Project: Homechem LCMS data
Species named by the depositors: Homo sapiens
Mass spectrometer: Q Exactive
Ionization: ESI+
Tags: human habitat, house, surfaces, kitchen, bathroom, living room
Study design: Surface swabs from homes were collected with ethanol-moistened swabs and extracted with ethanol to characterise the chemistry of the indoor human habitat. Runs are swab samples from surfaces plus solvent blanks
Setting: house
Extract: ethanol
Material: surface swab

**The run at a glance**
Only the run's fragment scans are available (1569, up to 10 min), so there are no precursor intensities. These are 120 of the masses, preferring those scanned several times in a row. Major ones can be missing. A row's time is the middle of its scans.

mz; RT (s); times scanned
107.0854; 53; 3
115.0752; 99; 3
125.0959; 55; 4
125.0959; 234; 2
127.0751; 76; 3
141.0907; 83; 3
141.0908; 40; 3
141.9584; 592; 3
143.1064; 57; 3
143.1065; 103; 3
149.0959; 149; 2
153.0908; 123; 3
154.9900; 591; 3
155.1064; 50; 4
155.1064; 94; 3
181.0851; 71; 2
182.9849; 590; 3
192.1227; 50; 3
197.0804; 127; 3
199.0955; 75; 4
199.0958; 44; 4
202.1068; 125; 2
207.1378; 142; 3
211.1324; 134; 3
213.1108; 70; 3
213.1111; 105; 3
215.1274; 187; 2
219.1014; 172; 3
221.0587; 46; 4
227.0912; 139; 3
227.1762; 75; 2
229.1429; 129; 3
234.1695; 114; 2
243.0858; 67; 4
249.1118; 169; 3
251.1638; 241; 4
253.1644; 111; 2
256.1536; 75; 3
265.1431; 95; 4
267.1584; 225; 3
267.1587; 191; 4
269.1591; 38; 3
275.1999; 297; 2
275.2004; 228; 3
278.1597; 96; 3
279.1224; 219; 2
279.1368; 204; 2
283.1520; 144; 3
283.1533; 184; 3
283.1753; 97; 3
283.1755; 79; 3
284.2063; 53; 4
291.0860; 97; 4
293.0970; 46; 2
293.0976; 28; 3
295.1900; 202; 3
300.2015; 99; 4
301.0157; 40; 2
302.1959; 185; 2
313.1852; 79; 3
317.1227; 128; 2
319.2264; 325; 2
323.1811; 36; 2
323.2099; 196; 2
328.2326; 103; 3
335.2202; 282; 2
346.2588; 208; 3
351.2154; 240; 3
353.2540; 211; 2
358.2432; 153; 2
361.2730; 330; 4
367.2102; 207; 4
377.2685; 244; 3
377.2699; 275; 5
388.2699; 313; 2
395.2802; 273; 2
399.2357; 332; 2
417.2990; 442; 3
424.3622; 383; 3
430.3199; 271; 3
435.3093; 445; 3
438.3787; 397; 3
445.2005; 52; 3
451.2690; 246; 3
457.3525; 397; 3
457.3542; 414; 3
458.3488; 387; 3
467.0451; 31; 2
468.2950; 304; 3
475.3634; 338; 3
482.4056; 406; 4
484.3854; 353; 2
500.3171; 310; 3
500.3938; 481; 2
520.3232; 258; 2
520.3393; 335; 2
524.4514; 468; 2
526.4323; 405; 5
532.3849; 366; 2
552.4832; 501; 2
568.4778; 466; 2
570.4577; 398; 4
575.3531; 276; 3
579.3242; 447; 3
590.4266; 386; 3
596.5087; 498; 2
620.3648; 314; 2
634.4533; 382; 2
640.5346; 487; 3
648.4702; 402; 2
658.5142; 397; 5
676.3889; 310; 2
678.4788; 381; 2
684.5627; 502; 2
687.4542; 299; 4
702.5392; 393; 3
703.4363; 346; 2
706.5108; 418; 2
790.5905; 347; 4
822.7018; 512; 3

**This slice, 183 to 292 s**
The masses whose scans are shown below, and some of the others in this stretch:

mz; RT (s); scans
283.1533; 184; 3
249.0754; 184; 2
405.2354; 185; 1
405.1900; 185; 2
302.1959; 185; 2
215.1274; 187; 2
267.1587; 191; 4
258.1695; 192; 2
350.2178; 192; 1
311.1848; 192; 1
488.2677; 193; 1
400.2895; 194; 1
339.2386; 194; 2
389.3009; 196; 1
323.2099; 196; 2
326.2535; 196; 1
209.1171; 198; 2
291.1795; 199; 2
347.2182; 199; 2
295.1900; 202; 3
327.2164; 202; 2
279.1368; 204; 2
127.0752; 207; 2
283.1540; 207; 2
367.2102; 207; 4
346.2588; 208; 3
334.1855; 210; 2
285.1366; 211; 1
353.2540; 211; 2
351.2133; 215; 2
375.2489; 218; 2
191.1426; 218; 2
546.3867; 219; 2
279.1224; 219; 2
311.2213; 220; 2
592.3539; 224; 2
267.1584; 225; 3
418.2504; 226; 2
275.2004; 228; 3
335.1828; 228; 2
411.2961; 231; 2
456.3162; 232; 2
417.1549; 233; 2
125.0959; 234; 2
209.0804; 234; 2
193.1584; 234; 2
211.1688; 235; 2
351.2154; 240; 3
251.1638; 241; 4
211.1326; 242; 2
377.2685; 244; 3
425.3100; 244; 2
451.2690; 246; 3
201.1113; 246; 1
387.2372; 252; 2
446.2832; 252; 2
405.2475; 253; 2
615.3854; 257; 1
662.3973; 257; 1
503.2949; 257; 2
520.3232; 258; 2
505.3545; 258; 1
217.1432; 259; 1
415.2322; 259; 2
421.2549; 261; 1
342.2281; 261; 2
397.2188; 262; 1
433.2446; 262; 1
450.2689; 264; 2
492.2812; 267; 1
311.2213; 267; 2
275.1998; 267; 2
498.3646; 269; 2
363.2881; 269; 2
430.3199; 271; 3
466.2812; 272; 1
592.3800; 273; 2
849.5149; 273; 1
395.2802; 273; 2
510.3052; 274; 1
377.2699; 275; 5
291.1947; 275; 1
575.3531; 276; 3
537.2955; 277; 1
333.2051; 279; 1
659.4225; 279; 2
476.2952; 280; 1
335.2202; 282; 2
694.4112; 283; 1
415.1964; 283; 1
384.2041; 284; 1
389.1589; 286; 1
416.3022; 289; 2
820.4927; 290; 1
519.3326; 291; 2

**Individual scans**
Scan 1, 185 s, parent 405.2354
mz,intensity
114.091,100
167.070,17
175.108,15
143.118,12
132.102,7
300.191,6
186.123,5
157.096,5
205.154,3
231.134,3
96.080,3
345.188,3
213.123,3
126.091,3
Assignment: Low-mass fragments fit 143.118 C7H15N2O+, 132.102 C6H14NO2+, 114.091 C6H12NO+.

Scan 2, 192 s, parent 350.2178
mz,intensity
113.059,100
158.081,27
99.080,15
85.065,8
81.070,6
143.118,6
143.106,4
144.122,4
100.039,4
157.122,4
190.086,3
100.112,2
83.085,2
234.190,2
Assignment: Low-mass fragments fit 158.081 C7H12NO3+, 143.118 C7H15N2O+, 113.059 C6H9O2+, 99.080 C6H11O+, 85.065 C5H9O+, 81.070 C6H9+. Ranked ion formulas (unconfirmed): C17H28N5O3+ 0.45; C16H32NO7+ 0.11.

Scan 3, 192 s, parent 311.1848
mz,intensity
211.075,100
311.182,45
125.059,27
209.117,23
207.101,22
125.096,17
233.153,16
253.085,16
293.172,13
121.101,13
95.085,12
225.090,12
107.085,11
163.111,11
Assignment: Likely calcium adduct ion: CaC11H31N2O5+. Confidence 0.59.

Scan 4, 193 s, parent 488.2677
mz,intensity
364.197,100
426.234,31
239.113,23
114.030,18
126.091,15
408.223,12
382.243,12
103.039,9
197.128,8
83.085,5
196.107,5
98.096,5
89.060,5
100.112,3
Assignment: Low-mass fragments fit 126.091 C7H12NO+, 103.039 C4H7O3+.

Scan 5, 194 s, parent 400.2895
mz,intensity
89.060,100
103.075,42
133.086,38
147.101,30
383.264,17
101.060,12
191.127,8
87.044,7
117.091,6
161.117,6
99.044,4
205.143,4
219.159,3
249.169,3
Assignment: Likely formula C18H38O8 ([M+NH4]+, ion C18H42NO8+). Confidence 0.85. Likely class: Organooxygen compounds.
Peak formulas, by exact mass: m/z 87.044 C4H7O2+ | m/z 89.060 C4H9O2+ | m/z 99.044 C5H7O2+ | m/z 101.060 C5H9O2+ | m/z 103.075 C5H11O2+ | m/z 117.091 C6H13O2+ | m/z 133.086 C6H13O3+ | m/z 147.101 C7H15O3+ | m/z 161.117 C8H17O3+ | m/z 191.127 C9H19O4+ | m/z 383.264 C18H39O8+ loss of NH3

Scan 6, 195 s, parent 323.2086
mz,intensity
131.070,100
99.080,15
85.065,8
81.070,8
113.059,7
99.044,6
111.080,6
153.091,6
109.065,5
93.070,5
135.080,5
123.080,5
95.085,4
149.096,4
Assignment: Low-mass fragments fit 131.070 C6H11O3+, 113.059 C6H9O2+, 111.080 C7H11O+, 109.065 C7H9O+, 99.080 C6H11O+, 99.044 C5H7O2+, 93.070 C7H9+, 85.065 C5H9O+, 81.070 C6H9+.

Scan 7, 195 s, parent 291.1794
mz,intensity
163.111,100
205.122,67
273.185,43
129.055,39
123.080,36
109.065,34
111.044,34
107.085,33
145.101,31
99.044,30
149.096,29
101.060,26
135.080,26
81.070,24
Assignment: Likely formula C14H26O6 ([M+H]+, ion C14H27O6+). A better scan would help confirm this. Confidence 0.90.
Peak formulas, by exact mass: m/z 81.070 C6H9+ | m/z 99.044 C5H7O2+ | m/z 101.060 C5H9O2+ | m/z 107.085 C8H11+ | m/z 109.065 C7H9O+ | m/z 111.044 C6H7O2+ | m/z 123.080 C8H11O+ | m/z 129.055 C6H9O3+ | m/z 135.080 C9H11O+ | m/z 145.101 C11H13+ | m/z 149.096 C10H13O+ | m/z 163.111 C11H15O+ | m/z 205.122 C13H17O2+

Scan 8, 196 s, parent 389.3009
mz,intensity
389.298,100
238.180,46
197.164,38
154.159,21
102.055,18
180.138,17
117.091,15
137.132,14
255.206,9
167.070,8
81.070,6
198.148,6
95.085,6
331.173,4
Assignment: Low-mass fragments fit 167.070 C9H11O3+, 154.159 C10H20N+, 137.132 C10H17+, 117.091 C6H13O2+, 102.055 C4H8NO2+, 95.085 C7H11+, 81.070 C6H9+. Ranked ion formulas (unconfirmed): C20H41N2O5+ 0.32.

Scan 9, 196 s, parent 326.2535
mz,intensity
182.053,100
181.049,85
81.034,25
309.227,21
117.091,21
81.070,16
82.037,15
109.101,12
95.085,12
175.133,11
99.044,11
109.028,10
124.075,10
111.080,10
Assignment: Best ion formula, uncertain: C15H36NO6+. This ion alone may not settle the call.

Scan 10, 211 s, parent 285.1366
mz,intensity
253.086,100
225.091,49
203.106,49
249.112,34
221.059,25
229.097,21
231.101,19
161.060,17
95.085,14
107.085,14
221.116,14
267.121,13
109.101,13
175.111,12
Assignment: Low-mass fragments fit 109.101 C8H13+, 107.085 C8H11+, 95.085 C7H11+.

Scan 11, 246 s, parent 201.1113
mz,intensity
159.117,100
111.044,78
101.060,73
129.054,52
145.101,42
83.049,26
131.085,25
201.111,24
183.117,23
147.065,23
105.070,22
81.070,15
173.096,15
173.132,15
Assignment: Ion formula C10H17O4+; adduct and structure open. Possibly formed in the source. Confidence 1.00.
Peak formulas, by exact mass: m/z 81.070 C6H9+ | m/z 83.049 C5H7O+ | m/z 101.060 C5H9O2+ | m/z 105.070 C8H9+ | m/z 111.044 C6H7O2+ loss of C4H10O2 | m/z 129.054 C6H9O3+ loss of C4H8O | m/z 147.065 C6H11O4+ loss of C4H6 | m/z 201.111 precursor

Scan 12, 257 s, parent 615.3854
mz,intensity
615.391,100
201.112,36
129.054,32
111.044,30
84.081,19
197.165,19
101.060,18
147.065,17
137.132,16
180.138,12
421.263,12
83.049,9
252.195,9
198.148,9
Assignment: Low-mass fragments fit 137.132 C10H17+, 129.054 C6H9O3+, 111.044 C6H7O2+, 101.060 C5H9O2+, 84.081 C5H10N+, 83.049 C5H7O+. Ranked ion formulas (unconfirmed): C31H55N2O10+ 0.09.

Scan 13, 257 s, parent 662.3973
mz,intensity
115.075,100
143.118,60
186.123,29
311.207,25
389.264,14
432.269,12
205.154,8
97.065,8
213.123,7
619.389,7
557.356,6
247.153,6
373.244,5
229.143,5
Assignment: Low-mass fragments fit 143.118 C7H15N2O+, 115.075 C6H11O2+, 97.065 C6H9O+. Ranked ion formulas (unconfirmed): C33H57N3NaO9+ 0.25.

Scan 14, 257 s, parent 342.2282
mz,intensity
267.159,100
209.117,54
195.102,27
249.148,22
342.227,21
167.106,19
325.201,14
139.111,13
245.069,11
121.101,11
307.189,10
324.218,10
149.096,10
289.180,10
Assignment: Likely calcium adduct ion: CaC15H37NO3Na+. Confidence 0.50.

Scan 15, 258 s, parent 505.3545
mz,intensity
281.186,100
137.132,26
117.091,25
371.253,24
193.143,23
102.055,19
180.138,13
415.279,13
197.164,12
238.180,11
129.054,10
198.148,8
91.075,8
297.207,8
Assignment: Low-mass fragments fit 137.132 C10H17+, 129.054 C6H9O3+, 117.091 C6H13O2+, 102.055 C4H8NO2+, 91.075 C4H11O2+.

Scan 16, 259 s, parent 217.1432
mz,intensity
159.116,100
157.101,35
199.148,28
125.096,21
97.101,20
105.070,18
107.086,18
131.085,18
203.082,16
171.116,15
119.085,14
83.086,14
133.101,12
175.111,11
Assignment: Likely formula C11H20O4 ([M+H]+, ion C11H21O4+).

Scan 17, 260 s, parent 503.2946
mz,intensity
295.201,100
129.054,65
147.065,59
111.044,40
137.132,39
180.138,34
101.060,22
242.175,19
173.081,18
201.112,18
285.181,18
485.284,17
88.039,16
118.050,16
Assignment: Likely formula C24H42N2O9 ([M+H]+, ion C24H43N2O9+). Confidence 0.71.
Peak formulas, by exact mass: m/z 88.039 C3H6NO2+ | m/z 101.060 C5H9O2+ | m/z 111.044 C6H7O2+ | m/z 118.050 C4H8NO3+ | m/z 129.054 C6H9O3+ | m/z 137.132 C10H17+ | m/z 147.065 C6H11O4+ | m/z 173.081 C8H13O4+ | m/z 180.138 C11H18NO+ | m/z 201.112 C10H17O4+ | m/z 242.175 C13H24NO3+ | m/z 285.181 C14H25N2O4+ | m/z 295.201 C16H27N2O3+ | m/z 485.284 C24H41N2O8+ loss of H2O

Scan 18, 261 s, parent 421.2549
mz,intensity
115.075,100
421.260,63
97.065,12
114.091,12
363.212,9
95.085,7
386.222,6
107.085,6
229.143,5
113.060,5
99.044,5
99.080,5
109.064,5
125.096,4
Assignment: Low-mass fragments fit 115.075 C6H11O2+, 114.091 C6H12NO+, 113.060 C6H9O2+, 107.085 C8H11+, 99.080 C6H11O+, 99.044 C5H7O2+, 97.065 C6H9O+, 95.085 C7H11+. Ranked ion formulas (unconfirmed): C19H37N2O8+ 0.33.

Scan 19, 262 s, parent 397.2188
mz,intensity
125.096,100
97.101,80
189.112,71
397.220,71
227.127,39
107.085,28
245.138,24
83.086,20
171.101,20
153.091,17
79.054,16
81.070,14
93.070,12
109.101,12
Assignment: Best ion formula, uncertain: C19H34NaO7+. This ion alone may not settle the call. Confidence 0.54.
Peak formulas, by exact mass: m/z 79.054 C6H7+ | m/z 81.070 C6H9+ | m/z 83.086 C6H11+ | m/z 93.070 C7H9+ | m/z 97.101 C7H13+ | m/z 107.085 C8H11+ | m/z 109.101 C8H13+ | m/z 125.096 C8H13O+ | m/z 153.091 C9H13O2+ | m/z 171.101 C9H15O3+ | m/z 189.112 C9H17O4+ | m/z 227.127 C12H19O4+ | m/z 245.138 C12H21O5+ | m/z 397.220 precursor

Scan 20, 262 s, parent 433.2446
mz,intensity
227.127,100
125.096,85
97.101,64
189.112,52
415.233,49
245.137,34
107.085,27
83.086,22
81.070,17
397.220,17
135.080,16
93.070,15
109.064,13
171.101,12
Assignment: Likely magnesium adduct ion: MgC18H39N3O5S+. Confidence 0.54.

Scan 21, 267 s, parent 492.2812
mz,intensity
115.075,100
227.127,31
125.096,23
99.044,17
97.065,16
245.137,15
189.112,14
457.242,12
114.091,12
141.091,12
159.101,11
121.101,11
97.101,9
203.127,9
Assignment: Low-mass fragments fit 159.101 C8H15O3+, 141.091 C8H13O2+, 125.096 C8H13O+, 121.101 C9H13+, 115.075 C6H11O2+, 114.091 C6H12NO+, 99.044 C5H7O2+, 97.101 C7H13+, 97.065 C6H9O+. Ranked ion formulas (unconfirmed): C23H42NO10+ 0.20.

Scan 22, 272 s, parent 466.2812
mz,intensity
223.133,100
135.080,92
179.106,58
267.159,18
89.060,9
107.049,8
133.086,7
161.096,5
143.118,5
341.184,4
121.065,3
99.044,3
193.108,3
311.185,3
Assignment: Likely formula C25H36O7 ([M+NH4]+, ion C25H40NO7+). Confidence 0.99. Likely class: Benzene and substituted derivatives.
Peak formulas, by exact mass: m/z 107.049 C7H7O+ | m/z 135.080 C9H11O+ | m/z 161.096 C11H13O+ | m/z 179.106 C11H15O2+ | m/z 223.133 C13H19O3+ | m/z 267.159 C15H23O4+
Ranked candidates for C25H36O7 [M+NH4]+: 21% CC(C)(c1ccc(OCCOCCO)cc1)c1ccc(OCCOCCOCCO)cc1 (in silico) | 79% something else

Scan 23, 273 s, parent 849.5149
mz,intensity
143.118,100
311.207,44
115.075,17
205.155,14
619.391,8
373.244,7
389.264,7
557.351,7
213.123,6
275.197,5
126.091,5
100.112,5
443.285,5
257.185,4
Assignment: Low-mass fragments fit 143.118 C7H15N2O+, 126.091 C7H12NO+, 115.075 C6H11O2+.

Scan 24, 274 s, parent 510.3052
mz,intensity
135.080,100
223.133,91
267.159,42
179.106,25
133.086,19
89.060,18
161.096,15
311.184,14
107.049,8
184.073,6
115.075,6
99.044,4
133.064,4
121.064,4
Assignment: Likely formula C27H40O8 ([M+NH4]+, ion C27H44NO8+). Confidence 0.98. Likely class: Benzene and substituted derivatives.
Peak formulas, by exact mass: m/z 99.044 C5H7O2+ | m/z 107.049 C7H7O+ | m/z 115.075 C6H11O2+ | m/z 135.080 C9H11O+ | m/z 161.096 C11H13O+ | m/z 179.106 C11H15O2+ | m/z 223.133 C13H19O3+ | m/z 267.159 C15H23O4+ | m/z 311.184 C17H27O5+
Ranked candidates for C27H40O8 [M+NH4]+: 25% CC(C)(c1ccc(OCCOCCOCCO)cc1)c1ccc(OCCOCCOCCO)cc1 | 8% CC(C)(c1ccc(OCCOCCO)cc1)c1ccc(OCCOCCOCCOCCO)cc1 (in silico) | 4% CCC(c1ccc(OCCOCCOCCO)cc1)c1ccc(OCCOCCOCCO)cc1 | 63% something else

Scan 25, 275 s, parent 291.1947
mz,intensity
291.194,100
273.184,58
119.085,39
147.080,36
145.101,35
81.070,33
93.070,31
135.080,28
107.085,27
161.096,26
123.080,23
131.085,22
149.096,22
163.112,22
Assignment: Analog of 8-[3-oxo-2-[(E)-pent-2-enyl]cyclopenten-1-yl]octanoic acid (CCC=CCC1=C(CCCCCCCC(=O)O)CCC1=O); mass difference -2.0157, -H2. Formula C18H26O3, [M+H]+. Likely change: two fewer hydrogens (one more ring or double bond). The formula is firmer than the structure.
Peak formulas, by exact mass: m/z 81.070 C6H9+ | m/z 93.070 C7H9+ | m/z 107.085 C8H11+ | m/z 119.085 C9H11+ | m/z 123.080 C8H11O+ | m/z 131.085 C10H11+ | m/z 135.080 C9H11O+ | m/z 145.101 C11H13+ | m/z 147.080 C10H11O+ | m/z 149.096 C10H13O+ | m/z 161.096 C11H13O+ | m/z 163.112 C11H15O+ | m/z 273.184 C18H25O2+ loss of H2O | m/z 291.194 precursor

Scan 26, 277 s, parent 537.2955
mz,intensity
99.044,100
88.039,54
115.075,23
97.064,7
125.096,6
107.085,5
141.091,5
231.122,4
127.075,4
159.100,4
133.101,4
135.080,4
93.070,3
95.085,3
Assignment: Low-mass fragments fit 125.096 C8H13O+, 115.075 C6H11O2+, 107.085 C8H11+, 99.044 C5H7O2+, 97.064 C6H9O+, 88.039 C3H6NO2+. Ranked ion formulas (unconfirmed): C31H41N2O6+ 0.36.

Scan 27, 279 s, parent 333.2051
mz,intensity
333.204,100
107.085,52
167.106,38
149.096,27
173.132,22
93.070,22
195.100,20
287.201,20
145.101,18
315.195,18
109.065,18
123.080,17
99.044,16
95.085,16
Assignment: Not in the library, but it fragments like a known compound (CC(C(=O)O)C1CCC2(C)C3C(=O)C=C4C(CCC(=O)C4(C)C)C3(C)CCC12C) offset by -68.0626 = -C5H8. That gives C20H28O4 ([M+H]+). Treat the relationship as a lead only.
Peak formulas, by exact mass: m/z 93.070 C7H9+ | m/z 95.085 C7H11+ | m/z 99.044 C5H7O2+ | m/z 107.085 C8H11+ | m/z 109.065 C7H9O+ | m/z 123.080 C8H11O+ | m/z 145.101 C11H13+ | m/z 149.096 C10H13O+ | m/z 167.106 C10H15O2+ | m/z 173.132 C13H17+ | m/z 287.201 C19H27O2+ loss of CH2O2 | m/z 315.195 C20H27O3+ loss of H2O | m/z 333.204 precursor

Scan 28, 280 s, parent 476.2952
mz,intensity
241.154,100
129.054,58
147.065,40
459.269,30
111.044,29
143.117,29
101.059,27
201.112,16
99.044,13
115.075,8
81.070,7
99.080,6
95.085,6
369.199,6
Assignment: Formula only (level 4): ion C22H42N3O8+; adduct uncertain.
Peak formulas, by exact mass: m/z 81.070 C6H9+ | m/z 95.085 C7H11+ | m/z 99.044 C5H7O2+ | m/z 99.080 C6H11O+ | m/z 101.059 C5H9O2+ | m/z 111.044 C6H7O2+ | m/z 115.075 C6H11O2+ | m/z 129.054 C6H9O3+ | m/z 143.117 C7H15N2O+ | m/z 147.065 C6H11O4+ | m/z 201.112 C10H17O4+ | m/z 241.154 C12H21N2O3+ | m/z 459.269 C22H39N2O8+ loss of NH3

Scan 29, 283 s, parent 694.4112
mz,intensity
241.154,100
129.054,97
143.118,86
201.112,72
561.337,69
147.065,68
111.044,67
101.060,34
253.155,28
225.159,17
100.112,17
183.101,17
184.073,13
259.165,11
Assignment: Low-mass fragments fit 147.065 C6H11O4+, 143.118 C7H15N2O+, 129.054 C6H9O3+, 111.044 C6H7O2+, 101.060 C5H9O2+, 100.112 C6H14N+.

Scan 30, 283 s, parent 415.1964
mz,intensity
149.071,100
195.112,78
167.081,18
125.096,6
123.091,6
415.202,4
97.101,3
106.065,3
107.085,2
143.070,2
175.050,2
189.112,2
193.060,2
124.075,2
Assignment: Likely formula C21H26N4O5 ([M+H]+, ion C21H27N4O5+). Confidence 0.96. Likely class: Benzene and substituted derivatives.
Peak formulas, by exact mass: m/z 123.091 C7H11N2+ | m/z 125.096 C8H13O+ | m/z 149.071 C8H9N2O+ | m/z 167.081 C8H11N2O2+ | m/z 195.112 C10H15N2O2+
Ranked candidates for C21H26N4O5 [M+H]+: 11% CCOC(=O)Nc1cc(NC(=O)Nc2ccc(C)c(NC(=O)OCC)c2)ccc1C | 5% CCOC(=O)Nc1ccc(C)c(NC(=O)Nc2cc(NC(=O)OCC)ccc2C)c1 | 84% something else

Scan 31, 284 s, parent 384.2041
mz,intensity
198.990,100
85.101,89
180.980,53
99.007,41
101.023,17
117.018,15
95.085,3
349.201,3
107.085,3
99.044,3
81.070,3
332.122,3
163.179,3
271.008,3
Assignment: Likely formula C16H30O7S ([M+NH4]+, ion C16H34NO7S+). Confidence 0.99. Likely class: Fatty Acyls.
Peak formulas, by exact mass: m/z 85.101 C6H13+ | m/z 99.007 C4H3O3+ | m/z 101.023 C4H5O3+ | m/z 117.018 C4H5O4+ | m/z 180.980 C4H5O6S+ | m/z 198.990 C4H7O7S+
Ranked candidates for C16H30O7S [M+NH4]+: 6% 1,4-di(hexan-2-yloxy)-1,4-dioxobutane-2-sulfonic acid, CCCCC(C)OC(=O)CC(C(=O)OC(C)CCCC)S(=O)(=O)O | 5% CC(C)CC(C)OC(=O)CC(C(=O)OC(C)CC(C)C)S(=O)(=O)O | 4% 1,4-bis(2-ethylbutoxy)-1,4-dioxobutane-2-sulfonic acid, CCC(CC)COC(=O)CC(C(=O)OCC(CC)CC)S(=O)(=O)O | 3% 1,4-dihexoxy-1,4-dioxobutane-2-sulfonic acid, CCCCCCOC(=O)CC(C(=O)OCCCCCC)S(=O)(=O)O | 3% CC(OC(=O)CC(C(=O)OC(C)C(C)(C)C)S(=O)(=O)O)C(C)(C)C | 79% something else

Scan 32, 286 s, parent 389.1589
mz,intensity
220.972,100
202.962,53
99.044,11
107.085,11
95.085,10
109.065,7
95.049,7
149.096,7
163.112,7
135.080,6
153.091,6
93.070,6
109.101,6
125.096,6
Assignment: Elutes with scan 31, and the two masses fit one molecule, C16H30O7S, as [M+NH4]+ there and [M+Na]+ here. So this ion is probably C16H30NaO7S+.
Peak formulas, by exact mass: m/z 93.070 C7H9+ | m/z 95.049 C6H7O+ | m/z 95.085 C7H11+ | m/z 99.044 C5H7O2+ | m/z 107.085 C8H11+ | m/z 109.065 C7H9O+ | m/z 109.101 C8H13+ | m/z 125.096 C8H13O+ | m/z 135.080 C9H11O+ | m/z 149.096 C10H13O+ | m/z 153.091 C9H13O2+ | m/z 163.112 C11H15O+ | m/z 202.962 C4H4NaO6S+ | m/z 220.972 C4H6NaO7S+
Ranked candidates for C16H30O7S [M+Na]+: 9% 1,4-di(hexan-2-yloxy)-1,4-dioxobutane-2-sulfonic acid, CCCCC(C)OC(=O)CC(C(=O)OC(C)CCCC)S(=O)(=O)O | 5% CC(C)CC(C)OC(=O)CC(C(=O)OC(C)CC(C)C)S(=O)(=O)O | 86% something else

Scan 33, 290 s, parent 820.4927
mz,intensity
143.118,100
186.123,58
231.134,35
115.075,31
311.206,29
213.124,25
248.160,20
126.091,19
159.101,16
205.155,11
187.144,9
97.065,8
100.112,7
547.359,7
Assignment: Low-mass fragments fit 159.101 C8H15O3+, 143.118 C7H15N2O+, 115.075 C6H11O2+, 100.112 C6H14N+, 97.065 C6H9O+.

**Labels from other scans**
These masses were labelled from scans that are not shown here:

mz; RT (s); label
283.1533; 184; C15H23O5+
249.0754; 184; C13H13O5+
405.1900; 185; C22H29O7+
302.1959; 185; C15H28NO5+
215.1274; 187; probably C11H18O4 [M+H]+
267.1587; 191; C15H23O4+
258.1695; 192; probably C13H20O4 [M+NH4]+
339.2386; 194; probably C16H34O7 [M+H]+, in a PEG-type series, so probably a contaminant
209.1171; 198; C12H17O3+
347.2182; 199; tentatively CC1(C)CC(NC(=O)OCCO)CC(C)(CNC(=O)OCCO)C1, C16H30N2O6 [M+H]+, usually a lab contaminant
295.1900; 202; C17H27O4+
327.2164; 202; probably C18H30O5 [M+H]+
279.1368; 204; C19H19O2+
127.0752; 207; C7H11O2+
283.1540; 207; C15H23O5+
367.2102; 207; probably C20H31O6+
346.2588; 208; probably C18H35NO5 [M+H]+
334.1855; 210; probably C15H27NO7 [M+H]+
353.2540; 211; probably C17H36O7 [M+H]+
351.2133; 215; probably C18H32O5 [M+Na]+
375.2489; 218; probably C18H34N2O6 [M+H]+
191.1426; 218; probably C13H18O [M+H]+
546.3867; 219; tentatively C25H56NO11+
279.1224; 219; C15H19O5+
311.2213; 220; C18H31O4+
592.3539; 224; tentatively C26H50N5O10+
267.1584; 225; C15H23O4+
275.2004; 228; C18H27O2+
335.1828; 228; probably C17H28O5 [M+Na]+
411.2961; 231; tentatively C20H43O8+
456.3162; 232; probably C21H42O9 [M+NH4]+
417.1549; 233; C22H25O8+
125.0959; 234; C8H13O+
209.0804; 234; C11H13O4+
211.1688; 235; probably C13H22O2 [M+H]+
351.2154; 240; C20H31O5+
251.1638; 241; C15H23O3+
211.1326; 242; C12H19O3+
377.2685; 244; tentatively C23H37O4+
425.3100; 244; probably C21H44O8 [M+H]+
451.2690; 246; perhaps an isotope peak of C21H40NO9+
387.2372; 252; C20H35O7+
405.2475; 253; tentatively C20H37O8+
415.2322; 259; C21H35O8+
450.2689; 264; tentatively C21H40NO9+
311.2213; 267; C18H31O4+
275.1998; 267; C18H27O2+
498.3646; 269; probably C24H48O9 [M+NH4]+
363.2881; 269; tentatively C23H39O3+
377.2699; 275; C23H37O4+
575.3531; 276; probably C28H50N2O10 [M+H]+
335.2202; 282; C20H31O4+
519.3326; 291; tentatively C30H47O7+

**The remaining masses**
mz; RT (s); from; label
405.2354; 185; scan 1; unknown
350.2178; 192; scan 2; unknown
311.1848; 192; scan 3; probably a calcium adduct ion
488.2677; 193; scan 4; unknown
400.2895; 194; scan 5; probably C18H38O8 [M+NH4]+
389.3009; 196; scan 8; unknown
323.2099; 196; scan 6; unknown
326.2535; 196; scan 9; tentatively C15H36NO6+
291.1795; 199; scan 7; probably C14H26O6 [M+H]+
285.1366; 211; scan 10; unknown
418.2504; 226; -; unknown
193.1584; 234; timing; probably [M+H-H2O]+ of the molecule that gives 211.1688 (C13H22O2)
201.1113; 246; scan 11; C10H17O4+
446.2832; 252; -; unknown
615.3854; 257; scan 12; unknown
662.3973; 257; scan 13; unknown
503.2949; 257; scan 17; probably C24H42N2O9 [M+H]+
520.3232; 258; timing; probably [M+NH4]+ of the molecule that gives 503.2949 (C24H42N2O9)
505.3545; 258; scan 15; unknown
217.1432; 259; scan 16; probably C11H20O4 [M+H]+
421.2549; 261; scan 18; unknown
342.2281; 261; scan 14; probably a calcium adduct ion
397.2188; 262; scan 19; tentatively C19H34NaO7+
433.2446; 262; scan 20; probably a magnesium adduct ion
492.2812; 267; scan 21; unknown
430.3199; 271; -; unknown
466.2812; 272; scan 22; probably C25H36O7 [M+NH4]+
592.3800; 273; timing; probably [M+NH4]+ of the molecule that gives 575.3531 (C28H50N2O10)
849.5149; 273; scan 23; unknown
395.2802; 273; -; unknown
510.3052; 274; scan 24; probably C27H40O8 [M+NH4]+
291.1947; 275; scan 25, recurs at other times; probably C18H26O3 [M+H]+ (perhaps background, or a peak's tail)
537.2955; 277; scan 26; unknown
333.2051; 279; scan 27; probably C20H28O4 [M+H]+
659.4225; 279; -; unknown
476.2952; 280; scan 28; C22H42N3O8+
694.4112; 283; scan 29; unknown
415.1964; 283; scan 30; probably C21H26N4O5 [M+H]+
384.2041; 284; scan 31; probably C16H30O7S [M+NH4]+
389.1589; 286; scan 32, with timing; probably [M+Na]+ of the molecule that gives 384.2041 (C16H30O7S)
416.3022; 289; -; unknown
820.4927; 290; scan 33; unknown

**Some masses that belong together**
- At 235 s, 2 masses probably come from one molecule, C13H22O2: 211.1688 [M+H]+ and 193.1584 [M+H-H2O]+.
- At 257 s, 2 masses probably come from one molecule, C24H42N2O9: 503.2949 [M+H]+ and 520.3232 [M+NH4]+.
- At 276 s, 2 masses probably come from one molecule, C28H50N2O10: 575.3531 [M+H]+ and 592.3800 [M+NH4]+.
- At 284 s, 2 masses probably come from one molecule, C16H30O7S: 384.2041 [M+NH4]+ and 389.1589 [M+Na]+.